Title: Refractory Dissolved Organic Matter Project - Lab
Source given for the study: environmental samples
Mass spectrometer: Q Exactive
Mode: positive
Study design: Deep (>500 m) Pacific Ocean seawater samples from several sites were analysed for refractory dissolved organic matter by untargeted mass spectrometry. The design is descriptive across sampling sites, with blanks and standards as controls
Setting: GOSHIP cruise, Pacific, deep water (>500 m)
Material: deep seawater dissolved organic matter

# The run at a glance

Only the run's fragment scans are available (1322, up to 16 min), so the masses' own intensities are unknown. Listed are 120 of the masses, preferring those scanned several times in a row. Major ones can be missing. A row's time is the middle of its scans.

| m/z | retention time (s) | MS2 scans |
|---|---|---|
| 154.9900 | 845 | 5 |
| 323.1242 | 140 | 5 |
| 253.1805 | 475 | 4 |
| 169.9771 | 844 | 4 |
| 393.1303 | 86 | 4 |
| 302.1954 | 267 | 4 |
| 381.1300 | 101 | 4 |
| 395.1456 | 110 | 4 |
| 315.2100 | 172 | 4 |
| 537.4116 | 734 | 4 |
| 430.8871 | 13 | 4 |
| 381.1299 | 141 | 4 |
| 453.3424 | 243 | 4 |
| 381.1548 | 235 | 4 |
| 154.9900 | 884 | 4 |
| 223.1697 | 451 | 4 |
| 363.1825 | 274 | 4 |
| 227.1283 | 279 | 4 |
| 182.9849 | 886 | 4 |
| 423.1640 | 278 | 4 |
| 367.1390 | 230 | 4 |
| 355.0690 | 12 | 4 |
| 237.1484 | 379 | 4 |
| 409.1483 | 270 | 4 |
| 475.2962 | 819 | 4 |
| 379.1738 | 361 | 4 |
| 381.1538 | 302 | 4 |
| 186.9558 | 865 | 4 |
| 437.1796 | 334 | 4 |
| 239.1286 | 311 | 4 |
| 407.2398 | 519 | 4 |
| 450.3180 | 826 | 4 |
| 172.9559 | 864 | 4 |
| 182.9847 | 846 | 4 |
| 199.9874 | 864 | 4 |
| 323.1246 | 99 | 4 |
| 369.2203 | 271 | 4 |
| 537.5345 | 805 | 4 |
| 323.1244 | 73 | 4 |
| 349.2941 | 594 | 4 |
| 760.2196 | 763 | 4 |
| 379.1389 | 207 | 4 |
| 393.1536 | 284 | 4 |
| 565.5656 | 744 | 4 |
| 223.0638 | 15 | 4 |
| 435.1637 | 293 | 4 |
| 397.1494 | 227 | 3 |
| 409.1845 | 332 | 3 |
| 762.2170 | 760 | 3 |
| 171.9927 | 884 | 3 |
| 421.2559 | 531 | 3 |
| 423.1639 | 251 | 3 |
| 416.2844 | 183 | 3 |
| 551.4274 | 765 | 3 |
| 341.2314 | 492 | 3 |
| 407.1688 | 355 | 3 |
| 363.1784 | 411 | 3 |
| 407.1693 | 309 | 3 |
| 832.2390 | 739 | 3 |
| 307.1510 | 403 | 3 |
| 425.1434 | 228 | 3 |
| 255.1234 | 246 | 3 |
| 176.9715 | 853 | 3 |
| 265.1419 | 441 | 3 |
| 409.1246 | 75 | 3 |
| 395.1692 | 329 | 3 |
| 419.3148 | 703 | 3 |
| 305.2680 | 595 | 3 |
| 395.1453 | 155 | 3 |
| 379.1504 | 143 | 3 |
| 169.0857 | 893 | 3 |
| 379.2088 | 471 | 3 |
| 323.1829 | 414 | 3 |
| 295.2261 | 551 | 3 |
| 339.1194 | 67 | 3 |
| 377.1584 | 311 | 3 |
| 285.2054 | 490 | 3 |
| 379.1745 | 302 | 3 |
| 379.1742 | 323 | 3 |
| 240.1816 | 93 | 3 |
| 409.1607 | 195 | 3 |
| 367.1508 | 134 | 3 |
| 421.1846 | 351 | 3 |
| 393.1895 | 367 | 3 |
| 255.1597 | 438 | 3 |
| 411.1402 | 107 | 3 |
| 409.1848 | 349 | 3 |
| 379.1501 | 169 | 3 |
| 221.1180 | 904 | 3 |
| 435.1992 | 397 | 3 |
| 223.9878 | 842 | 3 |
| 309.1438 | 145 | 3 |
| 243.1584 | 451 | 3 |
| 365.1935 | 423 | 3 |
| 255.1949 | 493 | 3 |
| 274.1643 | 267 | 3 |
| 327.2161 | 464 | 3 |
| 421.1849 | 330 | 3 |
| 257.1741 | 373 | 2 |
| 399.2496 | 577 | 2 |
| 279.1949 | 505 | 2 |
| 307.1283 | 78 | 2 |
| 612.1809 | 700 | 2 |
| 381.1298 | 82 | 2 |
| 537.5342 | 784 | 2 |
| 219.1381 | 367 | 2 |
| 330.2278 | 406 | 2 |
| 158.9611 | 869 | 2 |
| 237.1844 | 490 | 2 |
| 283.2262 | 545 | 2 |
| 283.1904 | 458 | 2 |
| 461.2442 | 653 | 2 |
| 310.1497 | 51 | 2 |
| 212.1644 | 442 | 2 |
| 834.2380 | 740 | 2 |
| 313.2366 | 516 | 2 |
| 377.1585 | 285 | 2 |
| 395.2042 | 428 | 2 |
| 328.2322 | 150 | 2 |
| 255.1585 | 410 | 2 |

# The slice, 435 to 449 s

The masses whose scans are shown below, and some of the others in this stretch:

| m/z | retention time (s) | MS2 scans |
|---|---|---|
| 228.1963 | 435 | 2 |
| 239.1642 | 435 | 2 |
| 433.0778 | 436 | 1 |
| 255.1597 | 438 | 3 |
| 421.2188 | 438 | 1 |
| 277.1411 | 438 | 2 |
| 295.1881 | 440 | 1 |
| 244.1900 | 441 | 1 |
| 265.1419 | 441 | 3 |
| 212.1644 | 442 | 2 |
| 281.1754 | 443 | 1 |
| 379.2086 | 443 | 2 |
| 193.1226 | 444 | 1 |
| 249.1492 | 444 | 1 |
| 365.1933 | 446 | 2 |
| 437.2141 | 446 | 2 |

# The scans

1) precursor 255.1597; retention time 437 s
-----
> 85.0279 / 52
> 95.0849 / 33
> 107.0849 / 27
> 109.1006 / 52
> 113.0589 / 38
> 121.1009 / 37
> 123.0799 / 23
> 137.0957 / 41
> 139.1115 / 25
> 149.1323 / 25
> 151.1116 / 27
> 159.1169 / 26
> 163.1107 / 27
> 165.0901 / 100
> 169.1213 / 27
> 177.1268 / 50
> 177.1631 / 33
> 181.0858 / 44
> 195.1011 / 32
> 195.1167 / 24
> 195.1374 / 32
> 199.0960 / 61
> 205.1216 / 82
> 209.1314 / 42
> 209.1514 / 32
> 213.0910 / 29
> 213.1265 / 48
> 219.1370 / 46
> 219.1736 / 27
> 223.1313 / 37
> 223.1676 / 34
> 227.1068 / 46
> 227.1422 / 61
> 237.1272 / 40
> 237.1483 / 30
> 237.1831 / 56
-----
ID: Precursor loses H2O to 237.1483, C4H8 to 199.0960, C2H4O2 to 195.1374. Fragments with one fitting formula: 169.1213 C10H17O2+, 163.1107 C11H15O+, 151.1116 C10H15O+, 149.1323 C11H17+, 139.1115 C9H15O+, 137.0957 C9H13O+, 123.0799 C8H11O+, 121.1009 C9H13+, 113.0589 C6H9O2+, 109.1006 C8H13+, 107.0849 C8H11+, 95.0849 C7H11+, 85.0279 C4H5O2+.

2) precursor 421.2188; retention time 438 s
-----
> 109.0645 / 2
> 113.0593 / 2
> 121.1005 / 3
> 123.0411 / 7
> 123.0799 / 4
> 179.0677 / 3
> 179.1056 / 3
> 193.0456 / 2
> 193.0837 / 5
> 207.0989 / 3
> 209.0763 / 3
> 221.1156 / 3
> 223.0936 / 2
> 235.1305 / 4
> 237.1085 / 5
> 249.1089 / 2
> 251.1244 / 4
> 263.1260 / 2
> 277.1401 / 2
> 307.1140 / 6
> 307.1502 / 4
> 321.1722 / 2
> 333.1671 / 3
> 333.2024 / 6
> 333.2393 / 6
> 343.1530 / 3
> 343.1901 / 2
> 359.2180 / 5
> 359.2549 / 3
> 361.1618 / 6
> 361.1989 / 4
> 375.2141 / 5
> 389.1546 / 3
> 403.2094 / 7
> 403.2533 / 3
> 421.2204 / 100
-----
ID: C21H34NaO7+; most likely C21H34O7 as [M+Na]+. No structure assigned. Estimated probability 0.85.
Peak formulas, by exact mass: 421.2204: C21H34NaO7+ precursor; 361.1989: C21H29O5+; 361.1618: C18H26NaO6+ (loss of C3H8O); 359.2180: C20H32NaO4+ (loss of CH2O3); 333.2393: C19H34NaO3+ (loss of C2O4); 333.2024: C18H30NaO4+ (loss of C3H4O3); 307.1502: C15H24NaO5+ (loss of C6H10O2); 307.1140: C14H20NaO6+ (loss of C7H14O); 277.1401: C14H22NaO4+ (loss of C7H12O3); 263.1260: C15H19O4+; 251.1244: C12H20NaO4+ (loss of C9H14O3); 249.1089: C12H18NaO4+ (loss of C9H16O3); 237.1085: C11H18NaO4+ (loss of C10H16O3); 223.0936: C10H16NaO4+ (loss of C11H18O3); 221.1156: C13H17O3+; 207.0989: C10H16NaO3+; 193.0837: C9H14NaO3+; 193.0456: C8H10NaO4+; 179.1056: C11H15O2+; 179.0677: C8H12NaO3+; 123.0799: C8H11O+; 123.0411: C5H8NaO2+; 121.1005: C9H13+; 113.0593: C6H9O2+; 109.0645: C7H9O+

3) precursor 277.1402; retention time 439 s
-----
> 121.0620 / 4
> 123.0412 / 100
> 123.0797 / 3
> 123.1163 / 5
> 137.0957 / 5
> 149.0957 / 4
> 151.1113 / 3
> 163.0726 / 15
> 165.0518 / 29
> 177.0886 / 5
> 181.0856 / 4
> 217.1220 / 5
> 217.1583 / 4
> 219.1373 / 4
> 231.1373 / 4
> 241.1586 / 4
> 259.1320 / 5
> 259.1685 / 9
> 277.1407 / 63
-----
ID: C14H22NaO4+; most likely C14H22O4 as [M+Na]+. No structure assigned. Estimated probability 0.79.
Peak formulas, by exact mass: 277.1407: C14H22NaO4+ precursor; 219.1373: C14H19O2+; 217.1220: C14H17O2+; 177.0886: C9H14NaO2+ (loss of C5H8O2); 165.0518: C7H10NaO3+ (loss of C7H12O); 163.0726: C8H12NaO2+ (loss of C6H10O2); 137.0957: C9H13O+ (loss of C5H9NaO3); 123.1163: C9H15+ (loss of C5H7NaO4); 123.0412: C5H8NaO2+ (loss of C9H14O2); 121.0620: C6H10NaO+ (loss of C8H12O3)

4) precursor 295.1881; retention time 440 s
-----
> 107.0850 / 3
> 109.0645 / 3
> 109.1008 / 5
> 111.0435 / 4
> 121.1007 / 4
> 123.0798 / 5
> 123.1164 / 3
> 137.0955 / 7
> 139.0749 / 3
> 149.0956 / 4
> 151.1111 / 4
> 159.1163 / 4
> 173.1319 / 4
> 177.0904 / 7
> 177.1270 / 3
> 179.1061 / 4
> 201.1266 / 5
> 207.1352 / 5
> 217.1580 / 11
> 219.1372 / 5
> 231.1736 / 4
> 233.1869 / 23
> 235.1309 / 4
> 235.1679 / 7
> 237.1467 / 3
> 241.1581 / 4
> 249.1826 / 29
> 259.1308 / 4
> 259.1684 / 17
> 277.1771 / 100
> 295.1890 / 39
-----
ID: Precursor loses H2O to 277.1771, CH2O2 to 249.1826. Fragments with one fitting formula: 137.0955 C9H13O+, 123.0798 C8H11O+, 109.1008 C8H13+.

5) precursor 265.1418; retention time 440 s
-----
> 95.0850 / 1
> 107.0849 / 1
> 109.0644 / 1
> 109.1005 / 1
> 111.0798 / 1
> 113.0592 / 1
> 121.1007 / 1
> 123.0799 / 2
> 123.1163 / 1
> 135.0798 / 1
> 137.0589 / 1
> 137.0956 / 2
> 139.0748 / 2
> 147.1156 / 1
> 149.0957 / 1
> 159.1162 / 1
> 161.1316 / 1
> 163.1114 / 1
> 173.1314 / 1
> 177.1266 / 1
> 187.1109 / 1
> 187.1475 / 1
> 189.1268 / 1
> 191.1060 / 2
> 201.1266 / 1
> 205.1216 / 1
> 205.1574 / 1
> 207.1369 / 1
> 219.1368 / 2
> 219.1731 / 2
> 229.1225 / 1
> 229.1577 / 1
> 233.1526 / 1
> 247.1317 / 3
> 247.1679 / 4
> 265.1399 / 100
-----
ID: Precursor loses H2O to 247.1317, CH2O2 to 219.1368, C2H4O2 to 205.1216, CH2O2 + H2O to 201.1266. Fragments with one fitting formula: 173.1314 C13H17+, 163.1114 C11H15O+, 161.1316 C12H17+, 159.1162 C12H15+, 149.0957 C10H13O+, 139.0748 C8H11O2+, 137.0956 C9H13O+, 135.0798 C9H11O+, 123.1163 C9H15+, 123.0799 C8H11O+, 121.1007 C9H13+, 113.0592 C6H9O2+, 111.0798 C7H11O+, 109.1005 C8H13+, 109.0644 C7H9O+, 107.0849 C8H11+, 95.0850 C7H11+.

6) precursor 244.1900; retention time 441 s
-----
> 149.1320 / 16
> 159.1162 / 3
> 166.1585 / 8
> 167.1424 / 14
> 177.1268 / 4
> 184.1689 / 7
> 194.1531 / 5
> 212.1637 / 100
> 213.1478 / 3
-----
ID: C13H26NO3+; most likely C13H25NO3 as [M+H]+. No structure assigned. Estimated probability 0.98. Likely class: Fatty Acyls.
Peak formulas, by exact mass: 212.1637: C12H22NO2+ (loss of CH4O); 194.1531: C12H20NO+; 184.1689: C11H22NO+ (loss of C2H4O2); 167.1424: C11H19O+ (loss of C2H7NO2); 166.1585: C11H20N+ (loss of C2H6O3); 149.1320: C11H17+

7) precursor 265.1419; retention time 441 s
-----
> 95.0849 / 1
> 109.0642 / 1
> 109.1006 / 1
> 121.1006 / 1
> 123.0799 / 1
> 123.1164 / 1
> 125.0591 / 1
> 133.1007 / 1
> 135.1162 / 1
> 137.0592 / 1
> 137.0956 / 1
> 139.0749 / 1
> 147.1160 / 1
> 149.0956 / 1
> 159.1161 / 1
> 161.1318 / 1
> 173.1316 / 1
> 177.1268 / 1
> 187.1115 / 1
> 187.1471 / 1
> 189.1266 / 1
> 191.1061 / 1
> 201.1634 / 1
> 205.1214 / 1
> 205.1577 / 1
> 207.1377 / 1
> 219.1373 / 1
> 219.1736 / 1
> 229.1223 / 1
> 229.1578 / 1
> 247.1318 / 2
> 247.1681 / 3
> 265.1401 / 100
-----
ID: Precursor loses H2O to 247.1318, CH2O2 to 219.1373, C2H4O2 to 205.1214, C5H8O4 to 133.1007. Fragments with one fitting formula: 173.1316 C13H17+, 161.1318 C12H17+, 159.1161 C12H15+, 149.0956 C10H13O+, 147.1160 C11H15+, 139.0749 C8H11O2+, 137.0956 C9H13O+, 137.0592 C8H9O2+, 135.1162 C10H15+, 133.1007 C10H13+, 125.0591 C7H9O2+, 123.1164 C9H15+, 123.0799 C8H11O+, 121.1006 C9H13+, 109.1006 C8H13+, 109.0642 C7H9O+, 95.0849 C7H11+.

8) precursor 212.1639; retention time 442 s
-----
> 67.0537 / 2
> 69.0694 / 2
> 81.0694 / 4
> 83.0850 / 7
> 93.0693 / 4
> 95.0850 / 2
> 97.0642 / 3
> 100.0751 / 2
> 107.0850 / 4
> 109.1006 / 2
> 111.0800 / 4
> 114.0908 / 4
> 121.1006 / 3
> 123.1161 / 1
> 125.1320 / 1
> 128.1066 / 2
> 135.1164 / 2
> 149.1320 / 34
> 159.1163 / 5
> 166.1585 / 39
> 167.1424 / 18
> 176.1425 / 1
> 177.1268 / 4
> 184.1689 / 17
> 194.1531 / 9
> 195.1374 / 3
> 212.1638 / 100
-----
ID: The ion is C12H22NO2+. Estimated probability 1.00.
Peak formulas, by exact mass: 212.1638: C12H22NO2+ precursor; 195.1374: C12H19O2+ (loss of NH3); 194.1531: C12H20NO+ (loss of H2O); 184.1689: C11H22NO+ (loss of CO); 177.1268: C12H17O+ (loss of H2O + NH3); 167.1424: C11H19O+ (loss of CH3NO); 166.1585: C11H20N+ (loss of CH2O2); 159.1163: C12H15+ (loss of 2 H2O + NH3); 149.1320: C11H17+ (loss of CH5NO2); 135.1164: C10H15+ (loss of C2H7NO2); 128.1066: C7H14NO+ (loss of C5H8O); 121.1006: C9H13+ (loss of C3H9NO2); 114.0908: C6H12NO+ (loss of C6H10O); 111.0800: C7H11O+ (loss of C5H11NO); 109.1006: C8H13+ (loss of C4H9NO2); 107.0850: C8H11+ (loss of C4H11NO2); 100.0751: C5H10NO+ (loss of C7H12O); 97.0642: C6H9O+ (loss of C6H13NO); 95.0850: C7H11+ (loss of C5H11NO2); 93.0693: C7H9+ (loss of C5H13NO2); 83.0850: C6H11+ (loss of C6H11NO2); 81.0694: C6H9+ (loss of C6H13NO2); 69.0694: C5H9+ (loss of C7H13NO2); 67.0537: C5H7+ (loss of C7H15NO2)

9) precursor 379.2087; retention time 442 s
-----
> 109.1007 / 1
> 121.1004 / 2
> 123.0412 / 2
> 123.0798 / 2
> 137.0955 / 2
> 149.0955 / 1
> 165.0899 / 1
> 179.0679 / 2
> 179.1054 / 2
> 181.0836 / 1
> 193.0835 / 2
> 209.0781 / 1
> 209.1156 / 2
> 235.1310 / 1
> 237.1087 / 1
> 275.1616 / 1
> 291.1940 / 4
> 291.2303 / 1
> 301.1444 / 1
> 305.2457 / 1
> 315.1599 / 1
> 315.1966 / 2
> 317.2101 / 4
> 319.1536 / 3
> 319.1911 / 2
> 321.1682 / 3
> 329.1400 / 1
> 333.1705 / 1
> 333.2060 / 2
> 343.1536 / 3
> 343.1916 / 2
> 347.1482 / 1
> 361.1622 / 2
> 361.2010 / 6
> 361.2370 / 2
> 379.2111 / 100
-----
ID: Fragments with one fitting formula: 149.0955 C10H13O+, 137.0955 C9H13O+, 123.0798 C8H11O+, 121.1004 C9H13+, 109.1007 C8H13+.

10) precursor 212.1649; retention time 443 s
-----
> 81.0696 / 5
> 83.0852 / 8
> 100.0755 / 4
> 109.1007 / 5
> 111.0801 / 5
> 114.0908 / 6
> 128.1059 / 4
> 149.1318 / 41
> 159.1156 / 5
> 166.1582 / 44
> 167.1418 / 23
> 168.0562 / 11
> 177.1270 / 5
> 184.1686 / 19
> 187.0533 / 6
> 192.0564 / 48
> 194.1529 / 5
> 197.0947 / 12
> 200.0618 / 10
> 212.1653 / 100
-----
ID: Ion formula probably C12H22NO2+. Estimated probability 0.89.
Peak formulas, by exact mass: 212.1653: C12H22NO2+ precursor; 194.1529: C12H20NO+ (loss of H2O); 184.1686: C11H22NO+ (loss of CO); 177.1270: C12H17O+ (loss of H2O + NH3); 167.1418: C11H19O+ (loss of CH3NO); 166.1582: C11H20N+ (loss of CH2O2); 159.1156: C12H15+ (loss of 2 H2O + NH3); 149.1318: C11H17+ (loss of CH5NO2); 128.1059: C7H14NO+ (loss of C5H8O); 114.0908: C6H12NO+ (loss of C6H10O); 111.0801: C7H11O+ (loss of C5H11NO); 109.1007: C8H13+ (loss of C4H9NO2); 100.0755: C5H10NO+ (loss of C7H12O); 83.0852: C6H11+ (loss of C6H11NO2); 81.0696: C6H9+ (loss of C6H13NO2)

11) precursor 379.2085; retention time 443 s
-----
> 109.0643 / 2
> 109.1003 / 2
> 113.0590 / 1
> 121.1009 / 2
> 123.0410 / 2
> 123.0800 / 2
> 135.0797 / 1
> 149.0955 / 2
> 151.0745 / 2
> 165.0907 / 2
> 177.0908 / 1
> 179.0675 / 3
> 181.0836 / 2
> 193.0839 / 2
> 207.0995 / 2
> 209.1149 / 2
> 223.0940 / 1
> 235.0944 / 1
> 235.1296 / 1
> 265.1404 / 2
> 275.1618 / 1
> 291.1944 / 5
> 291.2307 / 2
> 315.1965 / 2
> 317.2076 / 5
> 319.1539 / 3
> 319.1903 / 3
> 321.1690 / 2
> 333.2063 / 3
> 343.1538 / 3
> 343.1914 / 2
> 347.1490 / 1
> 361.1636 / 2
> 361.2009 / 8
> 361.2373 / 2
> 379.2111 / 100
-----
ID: Fragments with one fitting formula: 165.0907 C10H13O2+, 149.0955 C10H13O+, 135.0797 C9H11O+, 123.0800 C8H11O+, 121.1009 C9H13+, 113.0590 C6H9O2+, 109.1003 C8H13+, 109.0643 C7H9O+.

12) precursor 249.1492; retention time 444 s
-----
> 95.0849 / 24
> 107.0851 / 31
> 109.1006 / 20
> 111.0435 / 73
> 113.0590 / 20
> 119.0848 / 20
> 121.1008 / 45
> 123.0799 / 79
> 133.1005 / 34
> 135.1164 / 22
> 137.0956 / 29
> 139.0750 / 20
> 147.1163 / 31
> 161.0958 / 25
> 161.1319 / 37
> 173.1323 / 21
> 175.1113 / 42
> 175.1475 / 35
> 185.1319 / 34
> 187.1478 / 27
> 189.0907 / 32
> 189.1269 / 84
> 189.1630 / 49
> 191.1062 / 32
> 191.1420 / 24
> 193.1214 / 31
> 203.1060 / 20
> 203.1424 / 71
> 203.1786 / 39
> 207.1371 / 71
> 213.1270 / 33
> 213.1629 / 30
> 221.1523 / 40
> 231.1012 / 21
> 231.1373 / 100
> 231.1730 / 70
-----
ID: Precursor loses H2O to 231.1373, C2H2O to 207.1371, CH2O2 to 203.1424, C2H4O2 to 189.1269. Fragments with one fitting formula: 173.1323 C13H17+, 161.1319 C12H17+, 147.1163 C11H15+, 139.0750 C8H11O2+, 137.0956 C9H13O+, 135.1164 C10H15+, 133.1005 C10H13+, 123.0799 C8H11O+, 121.1008 C9H13+, 119.0848 C9H11+, 113.0590 C6H9O2+, 111.0435 C6H7O2+, 109.1006 C8H13+, 107.0851 C8H11+, 95.0849 C7H11+.

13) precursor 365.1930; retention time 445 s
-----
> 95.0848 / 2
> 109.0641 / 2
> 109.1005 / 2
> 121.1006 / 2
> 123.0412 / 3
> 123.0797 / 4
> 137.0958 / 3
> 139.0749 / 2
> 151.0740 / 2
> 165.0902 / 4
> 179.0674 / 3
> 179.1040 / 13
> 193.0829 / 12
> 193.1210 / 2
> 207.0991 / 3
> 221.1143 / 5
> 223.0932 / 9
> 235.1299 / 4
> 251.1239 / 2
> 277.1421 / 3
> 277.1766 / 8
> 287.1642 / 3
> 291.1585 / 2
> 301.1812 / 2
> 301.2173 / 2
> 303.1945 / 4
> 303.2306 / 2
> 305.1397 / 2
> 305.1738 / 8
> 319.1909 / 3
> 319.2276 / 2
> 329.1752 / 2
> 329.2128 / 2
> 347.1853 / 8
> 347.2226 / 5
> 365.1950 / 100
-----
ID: Fragments with one fitting formula: 139.0749 C8H11O2+, 137.0958 C9H13O+, 123.0797 C8H11O+, 121.1006 C9H13+, 109.1005 C8H13+, 109.0641 C7H9O+, 95.0848 C7H11+. Tentative formulas, best first: C18H30NaO6+ 0.42.

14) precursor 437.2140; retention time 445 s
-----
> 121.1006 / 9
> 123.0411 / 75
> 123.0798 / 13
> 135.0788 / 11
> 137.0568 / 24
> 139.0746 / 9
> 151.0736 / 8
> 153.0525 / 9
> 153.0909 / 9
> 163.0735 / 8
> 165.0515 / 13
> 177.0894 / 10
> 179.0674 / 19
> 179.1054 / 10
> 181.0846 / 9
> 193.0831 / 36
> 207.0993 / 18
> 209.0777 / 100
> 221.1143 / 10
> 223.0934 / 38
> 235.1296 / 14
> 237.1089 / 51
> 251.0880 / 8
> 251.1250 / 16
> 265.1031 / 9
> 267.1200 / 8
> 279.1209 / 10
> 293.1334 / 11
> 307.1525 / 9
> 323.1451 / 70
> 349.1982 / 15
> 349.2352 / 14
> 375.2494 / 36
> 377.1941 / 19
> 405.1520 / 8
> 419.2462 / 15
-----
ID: Fragments with one fitting formula: 153.0909 C9H13O2+, 123.0798 C8H11O+, 121.1006 C9H13+. Tentative formulas, best first: C21H34NaO8+ 0.34.

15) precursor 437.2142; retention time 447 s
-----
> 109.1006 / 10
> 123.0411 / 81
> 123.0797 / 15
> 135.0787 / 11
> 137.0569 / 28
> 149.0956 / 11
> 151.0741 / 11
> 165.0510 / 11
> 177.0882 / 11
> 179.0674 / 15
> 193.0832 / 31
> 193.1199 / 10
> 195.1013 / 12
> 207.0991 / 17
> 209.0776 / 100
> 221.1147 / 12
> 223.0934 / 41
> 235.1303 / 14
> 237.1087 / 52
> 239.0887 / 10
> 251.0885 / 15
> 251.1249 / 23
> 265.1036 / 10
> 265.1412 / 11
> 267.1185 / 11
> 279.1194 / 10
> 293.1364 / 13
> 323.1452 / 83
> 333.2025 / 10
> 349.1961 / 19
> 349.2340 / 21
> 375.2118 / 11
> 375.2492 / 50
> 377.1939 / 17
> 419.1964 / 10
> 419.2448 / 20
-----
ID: Fragments with one fitting formula: 149.0956 C10H13O+, 123.0797 C8H11O+, 109.1006 C8H13+.

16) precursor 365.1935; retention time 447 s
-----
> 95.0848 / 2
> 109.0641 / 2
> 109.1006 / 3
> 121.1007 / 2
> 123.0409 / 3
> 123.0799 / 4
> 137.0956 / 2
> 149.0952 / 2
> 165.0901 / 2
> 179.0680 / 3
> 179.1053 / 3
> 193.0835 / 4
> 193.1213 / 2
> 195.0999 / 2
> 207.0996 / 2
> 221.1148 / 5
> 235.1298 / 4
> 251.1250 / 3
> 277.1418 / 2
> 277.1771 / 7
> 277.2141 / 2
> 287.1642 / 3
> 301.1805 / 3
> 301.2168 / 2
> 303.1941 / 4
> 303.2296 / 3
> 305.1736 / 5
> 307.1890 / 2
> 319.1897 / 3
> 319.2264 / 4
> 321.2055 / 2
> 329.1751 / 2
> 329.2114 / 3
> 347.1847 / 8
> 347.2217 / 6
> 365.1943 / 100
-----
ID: Fragments with one fitting formula: 149.0952 C10H13O+, 137.0956 C9H13O+, 123.0799 C8H11O+, 121.1007 C9H13+, 109.1006 C8H13+, 109.0641 C7H9O+, 95.0848 C7H11+.

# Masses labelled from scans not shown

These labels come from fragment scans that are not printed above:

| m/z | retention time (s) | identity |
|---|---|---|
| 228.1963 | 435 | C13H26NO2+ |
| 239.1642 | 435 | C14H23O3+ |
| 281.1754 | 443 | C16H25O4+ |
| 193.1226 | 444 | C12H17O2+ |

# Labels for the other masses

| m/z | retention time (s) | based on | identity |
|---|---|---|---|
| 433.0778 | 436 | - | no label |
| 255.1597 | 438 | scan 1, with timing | probably [M+H]+ of the molecule that gives 277.1411 (C14H22O4) |
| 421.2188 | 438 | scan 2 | probably C21H34O7 [M+Na]+ |
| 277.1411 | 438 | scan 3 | probably C14H22O4 [M+Na]+ |
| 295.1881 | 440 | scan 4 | no label |
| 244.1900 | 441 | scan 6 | probably C13H25NO3 [M+H]+ |
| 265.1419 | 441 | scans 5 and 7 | no label |
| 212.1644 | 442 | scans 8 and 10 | C12H22NO2+ |
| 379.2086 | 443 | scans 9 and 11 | no label |
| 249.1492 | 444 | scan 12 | no label |
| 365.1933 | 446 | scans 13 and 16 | no label |
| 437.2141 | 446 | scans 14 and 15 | no label |

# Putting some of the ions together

- At 438 s, 2 masses probably come from one molecule, C14H22O4: 277.1411 [M+Na]+ and 255.1597 [M+H]+.